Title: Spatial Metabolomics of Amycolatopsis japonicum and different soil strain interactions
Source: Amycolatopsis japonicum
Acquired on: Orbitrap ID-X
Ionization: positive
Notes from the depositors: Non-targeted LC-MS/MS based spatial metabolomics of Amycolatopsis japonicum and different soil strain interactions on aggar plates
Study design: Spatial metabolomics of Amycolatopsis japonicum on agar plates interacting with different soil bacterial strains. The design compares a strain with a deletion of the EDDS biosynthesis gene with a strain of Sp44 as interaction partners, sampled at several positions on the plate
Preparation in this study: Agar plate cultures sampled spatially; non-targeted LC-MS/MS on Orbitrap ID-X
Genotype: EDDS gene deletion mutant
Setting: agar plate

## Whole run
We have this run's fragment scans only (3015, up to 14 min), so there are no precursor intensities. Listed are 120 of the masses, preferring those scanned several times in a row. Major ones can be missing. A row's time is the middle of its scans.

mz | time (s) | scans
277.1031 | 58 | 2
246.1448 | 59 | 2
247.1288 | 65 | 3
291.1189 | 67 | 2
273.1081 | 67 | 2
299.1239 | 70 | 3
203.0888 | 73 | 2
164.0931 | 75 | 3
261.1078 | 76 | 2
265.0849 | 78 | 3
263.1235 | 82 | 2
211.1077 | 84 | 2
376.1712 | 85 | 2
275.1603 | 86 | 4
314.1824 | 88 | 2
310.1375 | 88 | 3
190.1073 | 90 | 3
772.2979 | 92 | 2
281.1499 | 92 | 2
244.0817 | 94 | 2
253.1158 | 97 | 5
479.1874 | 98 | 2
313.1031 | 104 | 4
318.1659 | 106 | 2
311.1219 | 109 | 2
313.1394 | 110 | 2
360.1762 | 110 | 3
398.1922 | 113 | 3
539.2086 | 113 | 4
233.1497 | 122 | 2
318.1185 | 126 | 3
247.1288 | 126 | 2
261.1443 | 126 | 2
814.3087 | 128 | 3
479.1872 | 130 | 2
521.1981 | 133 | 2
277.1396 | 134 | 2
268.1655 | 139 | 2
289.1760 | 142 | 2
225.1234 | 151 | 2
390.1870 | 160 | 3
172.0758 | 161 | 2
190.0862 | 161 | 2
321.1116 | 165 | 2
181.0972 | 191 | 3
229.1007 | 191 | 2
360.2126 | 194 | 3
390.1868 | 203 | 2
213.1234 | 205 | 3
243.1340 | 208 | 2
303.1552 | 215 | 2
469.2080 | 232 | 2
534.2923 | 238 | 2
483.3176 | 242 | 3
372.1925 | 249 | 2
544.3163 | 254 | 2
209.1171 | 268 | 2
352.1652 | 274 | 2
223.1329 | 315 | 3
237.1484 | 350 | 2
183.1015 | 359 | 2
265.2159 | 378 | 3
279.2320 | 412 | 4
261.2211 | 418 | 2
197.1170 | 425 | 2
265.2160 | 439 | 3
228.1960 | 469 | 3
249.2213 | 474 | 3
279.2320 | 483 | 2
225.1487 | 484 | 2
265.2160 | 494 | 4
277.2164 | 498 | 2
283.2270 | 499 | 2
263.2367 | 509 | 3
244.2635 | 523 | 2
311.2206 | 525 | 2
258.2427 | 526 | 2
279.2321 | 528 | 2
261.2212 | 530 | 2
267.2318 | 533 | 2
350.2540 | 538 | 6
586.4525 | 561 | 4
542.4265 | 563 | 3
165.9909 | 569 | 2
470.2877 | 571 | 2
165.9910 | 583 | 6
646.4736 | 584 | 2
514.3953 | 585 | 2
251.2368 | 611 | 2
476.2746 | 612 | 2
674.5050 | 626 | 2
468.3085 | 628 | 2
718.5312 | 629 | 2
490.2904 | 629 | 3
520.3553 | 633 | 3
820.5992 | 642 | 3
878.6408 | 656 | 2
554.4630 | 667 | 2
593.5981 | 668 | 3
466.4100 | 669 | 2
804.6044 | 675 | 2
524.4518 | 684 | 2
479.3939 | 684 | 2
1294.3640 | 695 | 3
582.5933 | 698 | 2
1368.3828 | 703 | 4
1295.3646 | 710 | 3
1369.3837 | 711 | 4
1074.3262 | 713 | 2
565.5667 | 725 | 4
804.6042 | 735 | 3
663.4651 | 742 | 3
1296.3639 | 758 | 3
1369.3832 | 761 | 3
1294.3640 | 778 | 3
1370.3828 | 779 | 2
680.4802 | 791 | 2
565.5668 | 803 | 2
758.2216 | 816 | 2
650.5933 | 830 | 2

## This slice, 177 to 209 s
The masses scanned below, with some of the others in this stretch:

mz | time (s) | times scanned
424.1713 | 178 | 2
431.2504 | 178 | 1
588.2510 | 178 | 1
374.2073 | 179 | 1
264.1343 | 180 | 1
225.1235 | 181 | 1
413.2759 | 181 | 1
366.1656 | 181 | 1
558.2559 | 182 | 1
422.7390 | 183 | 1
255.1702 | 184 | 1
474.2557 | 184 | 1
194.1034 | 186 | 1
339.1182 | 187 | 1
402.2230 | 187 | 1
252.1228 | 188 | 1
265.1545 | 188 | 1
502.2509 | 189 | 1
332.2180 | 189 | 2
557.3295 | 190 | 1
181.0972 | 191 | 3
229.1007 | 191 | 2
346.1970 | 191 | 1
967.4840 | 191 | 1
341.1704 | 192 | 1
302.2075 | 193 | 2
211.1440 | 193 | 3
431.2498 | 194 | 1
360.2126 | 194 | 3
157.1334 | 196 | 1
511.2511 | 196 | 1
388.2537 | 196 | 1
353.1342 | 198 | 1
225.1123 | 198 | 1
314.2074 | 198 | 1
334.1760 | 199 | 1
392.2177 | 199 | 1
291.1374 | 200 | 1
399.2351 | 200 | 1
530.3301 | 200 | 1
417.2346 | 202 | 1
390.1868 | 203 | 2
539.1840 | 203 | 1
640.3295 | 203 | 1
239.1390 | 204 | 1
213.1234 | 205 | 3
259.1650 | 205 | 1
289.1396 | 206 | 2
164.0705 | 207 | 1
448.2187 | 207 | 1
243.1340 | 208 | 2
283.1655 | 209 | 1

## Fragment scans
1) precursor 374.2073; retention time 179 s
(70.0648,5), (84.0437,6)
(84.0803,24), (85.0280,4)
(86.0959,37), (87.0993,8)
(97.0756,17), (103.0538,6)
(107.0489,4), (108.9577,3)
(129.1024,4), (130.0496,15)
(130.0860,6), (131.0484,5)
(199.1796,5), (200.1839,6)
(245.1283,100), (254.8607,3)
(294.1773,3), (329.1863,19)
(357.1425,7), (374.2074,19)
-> Best ion formula, uncertain: C20H28N3O4+.
Annotated peaks:
70.0648: C4H8N+
84.0437: C4H6NO+
84.0803: C5H10N+
86.0959: C5H12N+
97.0756: C5H9N2+
103.0538: C8H7+
107.0489: C7H7O+
130.0496: C5H8NO3+
130.0860: C6H12NO2+
131.0484: C9H7O+
199.1796: C11H23N2O+
245.1283: C14H17N2O2+
329.1863: C19H25N2O3+ (CH3NO lost)
374.2074: C20H28N3O4+ (precursor)

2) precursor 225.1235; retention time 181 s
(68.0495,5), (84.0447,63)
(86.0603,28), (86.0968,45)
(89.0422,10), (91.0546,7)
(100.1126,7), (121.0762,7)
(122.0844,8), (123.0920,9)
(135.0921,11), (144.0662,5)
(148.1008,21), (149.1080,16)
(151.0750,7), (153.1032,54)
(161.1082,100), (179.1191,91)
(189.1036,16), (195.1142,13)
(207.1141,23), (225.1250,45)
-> The ion is C11H17N2O3+. A better scan would help confirm this.

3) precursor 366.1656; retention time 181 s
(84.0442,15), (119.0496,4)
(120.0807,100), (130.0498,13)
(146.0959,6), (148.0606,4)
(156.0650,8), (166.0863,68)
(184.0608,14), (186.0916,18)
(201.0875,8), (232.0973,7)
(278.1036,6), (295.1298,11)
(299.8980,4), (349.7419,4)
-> Likely formula C17H23N3O6 ([M+H]+, ion C17H24N3O6+). Class: Carboxylic acids and derivatives.
Possible structures for C17H23N3O6 [M+H]+ (probability):
22% CC(N)C(=O)NC(CCC(=O)NC(Cc1ccccc1)C(=O)O)C(=O)O (in silico)
78% none of these
Annotated peaks:
84.0442: C4H6NO+
120.0807: C8H10N+
130.0498: C5H8NO3+
146.0959: C10H12N+
156.0650: C7H10NO3+
166.0863: C9H12NO2+
184.0608: C8H10NO4+
186.0916: C12H12NO+
201.0875: C8H13N2O4+
232.0973: C13H14NO3+

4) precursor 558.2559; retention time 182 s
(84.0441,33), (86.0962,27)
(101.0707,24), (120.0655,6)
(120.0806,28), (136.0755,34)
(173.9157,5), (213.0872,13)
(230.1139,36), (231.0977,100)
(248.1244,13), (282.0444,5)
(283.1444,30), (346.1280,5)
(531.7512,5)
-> Likely formula C27H35N5O8 ([M+H]+, ion C27H36N5O8+). Class: Polypeptides.
Possible structures for C27H35N5O8 [M+H]+ (probability):
5% CC(O)C(NC(=O)C(CCC(N)=O)NC(=O)C(Cc1ccccc1)NC(=O)C(N)Cc1ccc(O)cc1)C(=O)O (in silico)
5% CC(O)C(NC(=O)C(CCC(N)=O)NC(=O)C(Cc1ccc(O)cc1)NC(=O)C(N)Cc1ccccc1)C(=O)O (in silico)
90% none of these
Annotated peaks:
84.0441: C4H6NO+
86.0962: C5H12N+
101.0707: C4H9N2O+
120.0655: C4H10NO3+
120.0806: C8H10N+
136.0755: C8H10NO+
213.0872: C9H13N2O4+
230.1139: C9H16N3O4+
231.0977: C9H15N2O5+
248.1244: C9H18N3O5+
283.1444: C17H19N2O2+
346.1280: C18H20NO6+

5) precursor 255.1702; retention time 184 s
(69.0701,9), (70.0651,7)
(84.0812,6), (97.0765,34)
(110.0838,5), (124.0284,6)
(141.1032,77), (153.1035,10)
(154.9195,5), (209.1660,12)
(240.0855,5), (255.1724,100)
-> Small ions: 84.0812 C5H10N+, 70.0651 C4H8N+, 69.0701 C5H9+. No confident formula. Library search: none.

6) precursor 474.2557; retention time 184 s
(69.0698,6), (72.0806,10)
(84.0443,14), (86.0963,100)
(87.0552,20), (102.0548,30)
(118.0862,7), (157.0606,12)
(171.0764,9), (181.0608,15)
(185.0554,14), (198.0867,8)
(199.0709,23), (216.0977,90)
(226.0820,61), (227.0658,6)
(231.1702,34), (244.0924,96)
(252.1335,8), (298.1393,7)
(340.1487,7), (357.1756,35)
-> Likely formula C20H35N5O8 ([M+H]+, ion C20H36N5O8+). Class: Polypeptides.
Possible structures for C20H35N5O8 [M+H]+ (probability):
10% CC(C)CC(NC(=O)C(CCC(=O)O)NC(=O)C(N)CC(N)=O)C(=O)NC(C(=O)O)C(C)C (in silico)
3% CCC(C)C(NC(=O)C(CCC(=O)O)NC(=O)C(N)CC(N)=O)C(=O)NC(C(=O)O)C(C)C (in silico)
87% none of these
Annotated peaks:
69.0698: C5H9+
72.0806: C4H10N+
84.0443: C4H6NO+
86.0963: C5H12N+
87.0552: C3H7N2O+
102.0548: C4H8NO2+
118.0862: C5H12NO2+
157.0606: C6H9N2O3+
171.0764: C7H11N2O3+
181.0608: C8H9N2O3+
185.0554: C7H9N2O4+
198.0867: C8H12N3O3+
199.0709: C8H11N2O4+
216.0977: C8H14N3O4+
226.0820: C9H12N3O4+
227.0658: C9H11N2O5+
231.1702: C11H23N2O3+
244.0924: C9H14N3O5+
252.1335: C12H18N3O3+
298.1393: C13H20N3O5+
340.1487: C15H22N3O6+
357.1756: C15H25N4O6+

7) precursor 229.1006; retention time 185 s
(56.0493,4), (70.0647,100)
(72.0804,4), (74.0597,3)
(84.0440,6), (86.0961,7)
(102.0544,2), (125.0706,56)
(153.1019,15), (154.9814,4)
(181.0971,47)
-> The ion is C10H17N2O2S+. Class: Carboxylic acids and derivatives.
Annotated peaks:
70.0647: C4H8N+
84.0440: C4H6NO+
86.0961: C5H12N+
125.0706: C6H9N2O+
153.1019: C8H13N2O+ (C2H4OS lost)
181.0971: C9H13N2O2+ (CH4S lost)

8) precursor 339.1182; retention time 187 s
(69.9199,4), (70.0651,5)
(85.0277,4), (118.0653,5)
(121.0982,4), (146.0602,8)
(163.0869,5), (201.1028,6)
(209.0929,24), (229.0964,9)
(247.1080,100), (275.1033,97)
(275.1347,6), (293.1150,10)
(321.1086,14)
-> Likely formula C15H18N2O7 ([M+H]+, ion C15H19N2O7+).

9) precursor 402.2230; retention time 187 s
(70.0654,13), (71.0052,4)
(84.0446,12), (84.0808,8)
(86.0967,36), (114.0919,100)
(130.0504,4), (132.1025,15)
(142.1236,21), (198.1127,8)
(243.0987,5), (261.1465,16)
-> Likely formula C18H31N3O7 ([M+H]+, ion C18H32N3O7+).
Annotated peaks:
70.0654: C4H8N+
84.0446: C4H6NO+
84.0808: C5H10N+
86.0967: C5H12N+
114.0919: C6H12NO+
130.0504: C5H8NO3+
132.1025: C6H14NO2+
198.1127: C10H16NO3+

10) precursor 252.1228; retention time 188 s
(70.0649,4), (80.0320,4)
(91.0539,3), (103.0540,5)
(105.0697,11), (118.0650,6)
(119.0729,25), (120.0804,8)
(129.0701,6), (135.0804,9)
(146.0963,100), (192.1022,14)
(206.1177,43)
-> Likely formula C13H17NO4 ([M+H]+, ion C13H18NO4+). Class: Carboxylic acids and derivatives.
Possible structures for C13H17NO4 [M+H]+ (probability):
10% COC(=O)C(C)NC(Cc1ccccc1)C(=O)O (in silico)
8% 1-methyl hydrogen 3-phenyl-2(s),2'(s)-iminodipropionate, COC(=O)C(Cc1ccccc1)NC(C)C(=O)O
4% CC(CC(=O)O)NC(Cc1ccccc1)C(=O)O (in silico)
78% none of these
Annotated peaks:
70.0649: C4H8N+
103.0540: C8H7+
105.0697: C8H9+
118.0650: C8H8N+
119.0729: C8H9N+•
120.0804: C8H10N+
129.0701: C10H9+
135.0804: C9H11O+
146.0963: C10H12N+
192.1022: C11H14NO2+ (C2H4O2 lost)
206.1177: C12H16NO2+ (CH2O2 lost)

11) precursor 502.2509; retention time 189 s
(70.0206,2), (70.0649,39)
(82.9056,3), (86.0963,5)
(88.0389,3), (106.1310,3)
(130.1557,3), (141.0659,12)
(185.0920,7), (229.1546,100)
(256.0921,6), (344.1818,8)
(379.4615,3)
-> Likely formula C21H35N5O9 ([M+H]+, ion C21H36N5O9+).
Annotated peaks:
70.0649: C4H8N+
86.0963: C5H12N+
141.0659: C6H9N2O2+
185.0920: C8H13N2O3+
229.1546: C11H21N2O3+
256.0921: C10H14N3O5+
344.1818: C15H26N3O6+

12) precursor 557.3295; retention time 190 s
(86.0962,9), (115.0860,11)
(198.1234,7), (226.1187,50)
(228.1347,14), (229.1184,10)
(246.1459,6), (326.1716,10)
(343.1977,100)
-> Likely formula C25H44N6O8 ([M+H]+, ion C25H45N6O8+). Class: Polypeptides.
Annotated peaks:
86.0962: C5H12N+
115.0860: C5H11N2O+
198.1234: C9H16N3O2+
226.1187: C10H16N3O3+
228.1347: C10H18N3O3+
343.1977: C15H27N4O5+

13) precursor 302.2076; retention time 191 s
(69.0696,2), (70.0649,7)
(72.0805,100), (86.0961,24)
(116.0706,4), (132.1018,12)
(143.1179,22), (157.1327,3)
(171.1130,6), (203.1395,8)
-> Likely formula C14H27N3O4 ([M+H]+, ion C14H28N3O4+).
Possible structures for C14H27N3O4 [M+H]+ (probability):
17% Ala-Val-Ile, CCC(C)C(NC(=O)C(NC(=O)C(C)N)C(C)C)C(=O)O
12% Ala-Val-Leu, CC(C)CC(NC(=O)C(NC(=O)C(C)N)C(C)C)C(=O)O
71% none of these
Annotated peaks:
70.0649: C4H8N+
72.0805: C4H10N+
86.0961: C5H12N+
132.1018: C6H14NO2+
143.1179: C7H15N2O+
171.1130: C8H15N2O2+
203.1395: C9H19N2O3+ (C5H9NO lost)

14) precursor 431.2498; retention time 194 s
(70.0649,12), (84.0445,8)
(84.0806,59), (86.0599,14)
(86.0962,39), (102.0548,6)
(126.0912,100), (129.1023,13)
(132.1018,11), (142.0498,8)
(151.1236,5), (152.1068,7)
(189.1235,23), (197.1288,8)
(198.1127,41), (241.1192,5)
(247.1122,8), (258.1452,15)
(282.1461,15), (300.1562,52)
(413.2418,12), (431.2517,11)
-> Likely formula C19H34N4O7 ([M+H]+, ion C19H35N4O7+). Class: Carboxylic acids and derivatives.
Annotated peaks:
70.0649: C4H8N+
84.0445: C4H6NO+
84.0806: C5H10N+
86.0599: C4H8NO+
86.0962: C5H12N+
102.0548: C4H8NO2+
126.0912: C7H12NO+
129.1023: C6H13N2O+
132.1018: C6H14NO2+
142.0498: C6H8NO3+
151.1236: C9H15N2+
152.1068: C9H14NO+
189.1235: C8H17N2O3+
197.1288: C10H17N2O2+
198.1127: C10H16NO3+
258.1452: C11H20N3O4+
300.1562: C15H24O6+•
431.2517: C19H35N4O7+ (precursor)

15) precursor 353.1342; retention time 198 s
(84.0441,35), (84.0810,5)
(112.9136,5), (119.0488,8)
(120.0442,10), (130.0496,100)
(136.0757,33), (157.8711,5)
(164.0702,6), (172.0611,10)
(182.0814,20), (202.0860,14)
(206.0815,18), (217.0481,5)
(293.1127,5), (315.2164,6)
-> Likely formula C16H20N2O7 ([M+H]+, ion C16H21N2O7+). Class: Carboxylic acids and derivatives.
Possible structures for C16H20N2O7 [M+H]+ (probability):
21% CC(=O)NC(CCC(=O)NC(Cc1ccc(O)cc1)C(=O)O)C(=O)O (in silico)
79% none of these
Annotated peaks:
84.0441: C4H6NO+
84.0810: C5H10N+
119.0488: C8H7O+
120.0442: C7H6NO+
130.0496: C5H8NO3+
136.0757: C8H10NO+
164.0702: C9H10NO2+
182.0814: C9H12NO3+
202.0860: C12H12NO2+
206.0815: C11H12NO3+
293.1127: C14H17N2O5+ (C2H4O2 lost)

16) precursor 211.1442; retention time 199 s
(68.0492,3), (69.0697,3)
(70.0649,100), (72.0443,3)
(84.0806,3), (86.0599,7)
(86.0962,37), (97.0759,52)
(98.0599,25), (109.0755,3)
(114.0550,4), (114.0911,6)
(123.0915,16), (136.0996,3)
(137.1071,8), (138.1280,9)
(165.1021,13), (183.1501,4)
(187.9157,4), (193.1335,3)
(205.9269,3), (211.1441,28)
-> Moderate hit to Cyclo(proline-leucine), CC(C)CC1NC(=O)C2CCCN2C1=O; C11H18N2O2 as [M+H]+. The formula is firmer than the structure. Belongs to Carboxylic acids and derivatives.
Annotated peaks:
70.0649: C4H8N+
72.0443: C3H6NO+
86.0962: C5H12N+
98.0599: C5H8NO+
114.0911: C6H12NO+ (C5H7NO lost)
138.1280: C9H16N+ (C2H3NO2 lost)
211.1441: C11H19N2O2+ (precursor)

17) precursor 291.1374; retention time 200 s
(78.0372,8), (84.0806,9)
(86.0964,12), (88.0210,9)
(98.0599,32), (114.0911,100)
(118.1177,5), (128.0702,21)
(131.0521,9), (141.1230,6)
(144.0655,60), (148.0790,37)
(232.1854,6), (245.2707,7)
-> Likely formula C12H22N2O4S ([M+H]+, ion C12H23N2O4S+). Class: Carboxylic acids and derivatives.
Annotated peaks:
78.0372: C2H8NS+
84.0806: C5H10N+
86.0964: C5H12N+
88.0210: C3H6NS+
98.0599: C5H8NO+
114.0911: C6H12NO+
128.0702: C6H10NO2+
131.0521: C6H11OS+
144.0655: C6H10NO3+
148.0790: C6H14NOS+

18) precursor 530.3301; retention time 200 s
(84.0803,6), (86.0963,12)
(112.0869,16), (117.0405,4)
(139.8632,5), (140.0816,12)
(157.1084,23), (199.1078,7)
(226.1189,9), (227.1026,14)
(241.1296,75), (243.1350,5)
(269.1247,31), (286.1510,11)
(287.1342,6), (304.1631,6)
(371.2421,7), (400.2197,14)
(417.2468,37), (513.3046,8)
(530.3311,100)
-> Likely formula C23H43N7O7 ([M+H]+, ion C23H44N7O7+).
Annotated peaks:
84.0803: C5H10N+
86.0963: C5H12N+
112.0869: C5H10N3+
140.0816: C6H10N3O+
157.1084: C6H13N4O+
199.1078: C9H15N2O3+
226.1189: C10H16N3O3+
241.1296: C10H17N4O3+
269.1247: C11H17N4O4+
286.1510: C11H20N5O4+
287.1342: C11H19N4O5+
530.3311: C23H44N7O7+ (precursor)

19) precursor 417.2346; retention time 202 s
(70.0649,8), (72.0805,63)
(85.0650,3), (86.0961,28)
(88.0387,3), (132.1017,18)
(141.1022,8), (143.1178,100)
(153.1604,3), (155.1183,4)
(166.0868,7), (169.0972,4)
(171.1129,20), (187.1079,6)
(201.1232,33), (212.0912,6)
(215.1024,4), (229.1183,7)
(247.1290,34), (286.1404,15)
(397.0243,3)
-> Likely formula C18H32N4O7 ([M+H]+, ion C18H33N4O7+). Class: Polypeptides.
Annotated peaks:
70.0649: C4H8N+
72.0805: C4H10N+
86.0961: C5H12N+
132.1017: C6H14NO2+
141.1022: C7H13N2O+
143.1178: C7H15N2O+
166.0868: C9H12NO2+
169.0972: C8H13N2O2+
171.1129: C8H15N2O2+
187.1079: C8H15N2O3+
201.1232: C9H17N2O3+
212.0912: C10H14NO4+
229.1183: C10H17N2O4+
247.1290: C10H19N2O5+
286.1404: C14H22O6+•

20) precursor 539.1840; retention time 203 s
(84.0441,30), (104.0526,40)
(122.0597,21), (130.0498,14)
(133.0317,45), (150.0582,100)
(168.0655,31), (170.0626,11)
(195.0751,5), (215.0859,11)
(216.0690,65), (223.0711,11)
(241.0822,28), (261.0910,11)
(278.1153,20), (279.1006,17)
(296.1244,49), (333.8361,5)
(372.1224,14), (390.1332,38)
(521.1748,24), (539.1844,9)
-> Likely formula C20H34N4O9S2 ([M+H]+, ion C20H35N4O9S2+). Class: Carboxylic acids and derivatives.
Possible structures for C20H34N4O9S2 [M+H]+ (probability):
20% CSCCC(NC(=O)CCC(N)C(=O)NC(CCC(=O)NC(CCSC)C(=O)O)C(=O)O)C(=O)O (in silico)
80% none of these
Annotated peaks:
84.0441: C4H6NO+
104.0526: C4H10NS+
122.0597: C7H8NO+
130.0498: C5H8NO3+
133.0317: C5H9O2S+
150.0582: C5H12NO2S+
168.0655: C8H10NO3+
170.0626: C8H12NOS+
195.0751: C9H11N2O3+
215.0859: C17H11+
216.0690: C9H14NO3S+
223.0711: C10H11N2O4+
261.0910: C18H13O2+
372.1224: C15H22N3O6S+
390.1332: C15H24N3O7S+
539.1844: C20H35N4O9S2+ (precursor)

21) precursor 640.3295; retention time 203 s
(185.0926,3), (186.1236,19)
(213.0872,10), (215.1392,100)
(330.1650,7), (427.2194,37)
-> Likely formula C28H45N7O10 ([M+H]+, ion C28H46N7O10+). Class: Peptidomimetics.
Possible structures for C28H45N7O10 [M+H]+ (probability):
14% CC(C)C(NC(=O)C1CCCN1C(=O)C(CC(=O)O)NC(=O)C1CCCN1C(=O)C(NC(=O)C(N)CC(N)=O)C(C)C)C(=O)O (in silico)
86% none of these
Annotated peaks:
186.1236: C8H16N3O2+
215.1392: C10H19N2O3+
330.1650: C14H24N3O6+

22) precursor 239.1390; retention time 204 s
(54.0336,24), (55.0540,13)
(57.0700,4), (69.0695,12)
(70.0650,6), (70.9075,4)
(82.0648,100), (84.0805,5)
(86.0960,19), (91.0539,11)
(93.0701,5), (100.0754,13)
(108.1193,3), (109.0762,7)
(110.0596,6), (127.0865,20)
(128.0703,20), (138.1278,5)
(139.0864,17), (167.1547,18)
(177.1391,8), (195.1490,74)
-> The ion is C12H19N2O3+.
Annotated peaks:
54.0336: C3H4N+
55.0540: C4H7+
57.0700: C4H9+
69.0695: C5H9+
70.0650: C4H8N+
82.0648: C5H8N+
84.0805: C5H10N+
86.0960: C5H12N+
91.0539: C7H7+
93.0701: C7H9+
100.0754: C5H10NO+
109.0762: C6H9N2+
110.0596: C6H8NO+
127.0865: C6H11N2O+
128.0703: C6H10NO2+
138.1278: C9H16N+
139.0864: C7H11N2O+
167.1547: C10H19N2+ (C2O3 lost)
177.1391: C11H17N2+ (CH2O3 lost)
195.1490: C11H19N2O+ (CO2 lost)

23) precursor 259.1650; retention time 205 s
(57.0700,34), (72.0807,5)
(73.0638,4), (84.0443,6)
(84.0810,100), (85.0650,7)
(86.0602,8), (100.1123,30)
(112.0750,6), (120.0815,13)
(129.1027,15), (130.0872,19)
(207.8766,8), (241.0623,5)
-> Likely formula C12H22N2O4 ([M+H]+, ion C12H23N2O4+). Class: Carboxylic acids and derivatives.
Annotated peaks:
57.0700: C4H9+
72.0807: C4H10N+
73.0638: C4H9O+
84.0443: C4H6NO+
84.0810: C5H10N+
85.0650: C5H9O+
86.0602: C4H8NO+
100.1123: C6H14N+
112.0750: C6H10NO+
120.0815: C8H10N+
129.1027: C6H13N2O+

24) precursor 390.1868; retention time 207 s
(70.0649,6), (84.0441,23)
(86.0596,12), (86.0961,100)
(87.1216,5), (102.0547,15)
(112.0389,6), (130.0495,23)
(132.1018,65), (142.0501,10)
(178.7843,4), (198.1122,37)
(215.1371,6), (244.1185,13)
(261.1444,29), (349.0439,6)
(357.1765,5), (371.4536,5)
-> Likely formula C16H27N3O8 ([M+H]+, ion C16H28N3O8+). Class: Carboxylic acids and derivatives.
Possible structures for C16H27N3O8 [M+H]+ (probability):
19% CC(C)CC(NC(=O)CCC(NC(=O)CCC(N)C(=O)O)C(=O)O)C(=O)O (in silico)
81% none of these
Annotated peaks:
70.0649: C4H8N+
84.0441: C4H6NO+
86.0596: C4H8NO+
86.0961: C5H12N+
102.0547: C4H8NO2+
112.0389: C5H6NO2+
130.0495: C5H8NO3+
132.1018: C6H14NO2+
142.0501: C6H8NO3+
198.1122: C10H16NO3+
261.1444: C11H21N2O5+

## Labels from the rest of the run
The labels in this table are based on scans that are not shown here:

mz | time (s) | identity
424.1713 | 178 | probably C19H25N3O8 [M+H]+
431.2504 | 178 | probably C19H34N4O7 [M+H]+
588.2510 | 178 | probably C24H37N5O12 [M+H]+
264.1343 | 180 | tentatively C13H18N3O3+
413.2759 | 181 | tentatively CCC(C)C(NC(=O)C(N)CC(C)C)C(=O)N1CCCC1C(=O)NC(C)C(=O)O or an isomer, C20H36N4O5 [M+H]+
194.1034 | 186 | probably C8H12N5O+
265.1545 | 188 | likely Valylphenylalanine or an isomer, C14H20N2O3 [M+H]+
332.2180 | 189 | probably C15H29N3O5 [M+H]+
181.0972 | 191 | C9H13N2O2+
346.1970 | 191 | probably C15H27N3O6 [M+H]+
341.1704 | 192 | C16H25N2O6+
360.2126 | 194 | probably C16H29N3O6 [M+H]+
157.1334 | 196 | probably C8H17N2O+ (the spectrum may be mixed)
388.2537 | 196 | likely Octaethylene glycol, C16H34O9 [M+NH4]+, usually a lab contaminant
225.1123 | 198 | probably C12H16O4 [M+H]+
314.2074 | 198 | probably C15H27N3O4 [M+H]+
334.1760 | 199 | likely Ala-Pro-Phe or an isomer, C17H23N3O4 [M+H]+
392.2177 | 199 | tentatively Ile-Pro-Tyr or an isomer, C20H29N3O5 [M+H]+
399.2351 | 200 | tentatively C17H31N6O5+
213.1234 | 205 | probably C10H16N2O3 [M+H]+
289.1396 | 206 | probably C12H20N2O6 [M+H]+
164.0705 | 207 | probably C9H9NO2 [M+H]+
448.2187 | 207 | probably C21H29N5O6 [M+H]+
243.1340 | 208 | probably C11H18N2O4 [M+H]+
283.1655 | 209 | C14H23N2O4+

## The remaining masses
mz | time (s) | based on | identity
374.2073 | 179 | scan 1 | tentatively C20H28N3O4+
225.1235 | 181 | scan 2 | probably C11H17N2O3+
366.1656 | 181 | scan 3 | probably C17H23N3O6 [M+H]+
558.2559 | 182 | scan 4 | probably C27H35N5O8 [M+H]+
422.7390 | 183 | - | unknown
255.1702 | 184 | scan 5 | unknown
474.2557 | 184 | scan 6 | probably C20H35N5O8 [M+H]+
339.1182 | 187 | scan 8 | probably C15H18N2O7 [M+H]+
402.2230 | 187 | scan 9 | probably C18H31N3O7 [M+H]+
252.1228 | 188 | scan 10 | probably C13H17NO4 [M+H]+
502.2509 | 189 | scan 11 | probably C21H35N5O9 [M+H]+
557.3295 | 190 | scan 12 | probably C25H44N6O8 [M+H]+
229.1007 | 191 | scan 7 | C10H17N2O2S+
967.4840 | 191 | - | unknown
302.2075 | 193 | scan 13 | probably C14H27N3O4 [M+H]+
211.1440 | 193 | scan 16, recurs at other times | tentatively Cyclo(proline-leucine) or an isomer, C11H18N2O2 [M+H]+ (perhaps background, or a peak's tail)
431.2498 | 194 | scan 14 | probably C19H34N4O7 [M+H]+
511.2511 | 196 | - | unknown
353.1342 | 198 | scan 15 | probably C16H20N2O7 [M+H]+
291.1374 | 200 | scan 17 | probably C12H22N2O4S [M+H]+
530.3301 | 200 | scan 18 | probably C23H43N7O7 [M+H]+
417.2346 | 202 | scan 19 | probably C18H32N4O7 [M+H]+
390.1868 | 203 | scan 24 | probably C16H27N3O8 [M+H]+
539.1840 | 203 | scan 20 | probably C20H34N4O9S2 [M+H]+
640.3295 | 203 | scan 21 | probably C28H45N7O10 [M+H]+
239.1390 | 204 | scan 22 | C12H19N2O3+
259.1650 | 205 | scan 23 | probably C12H22N2O4 [M+H]+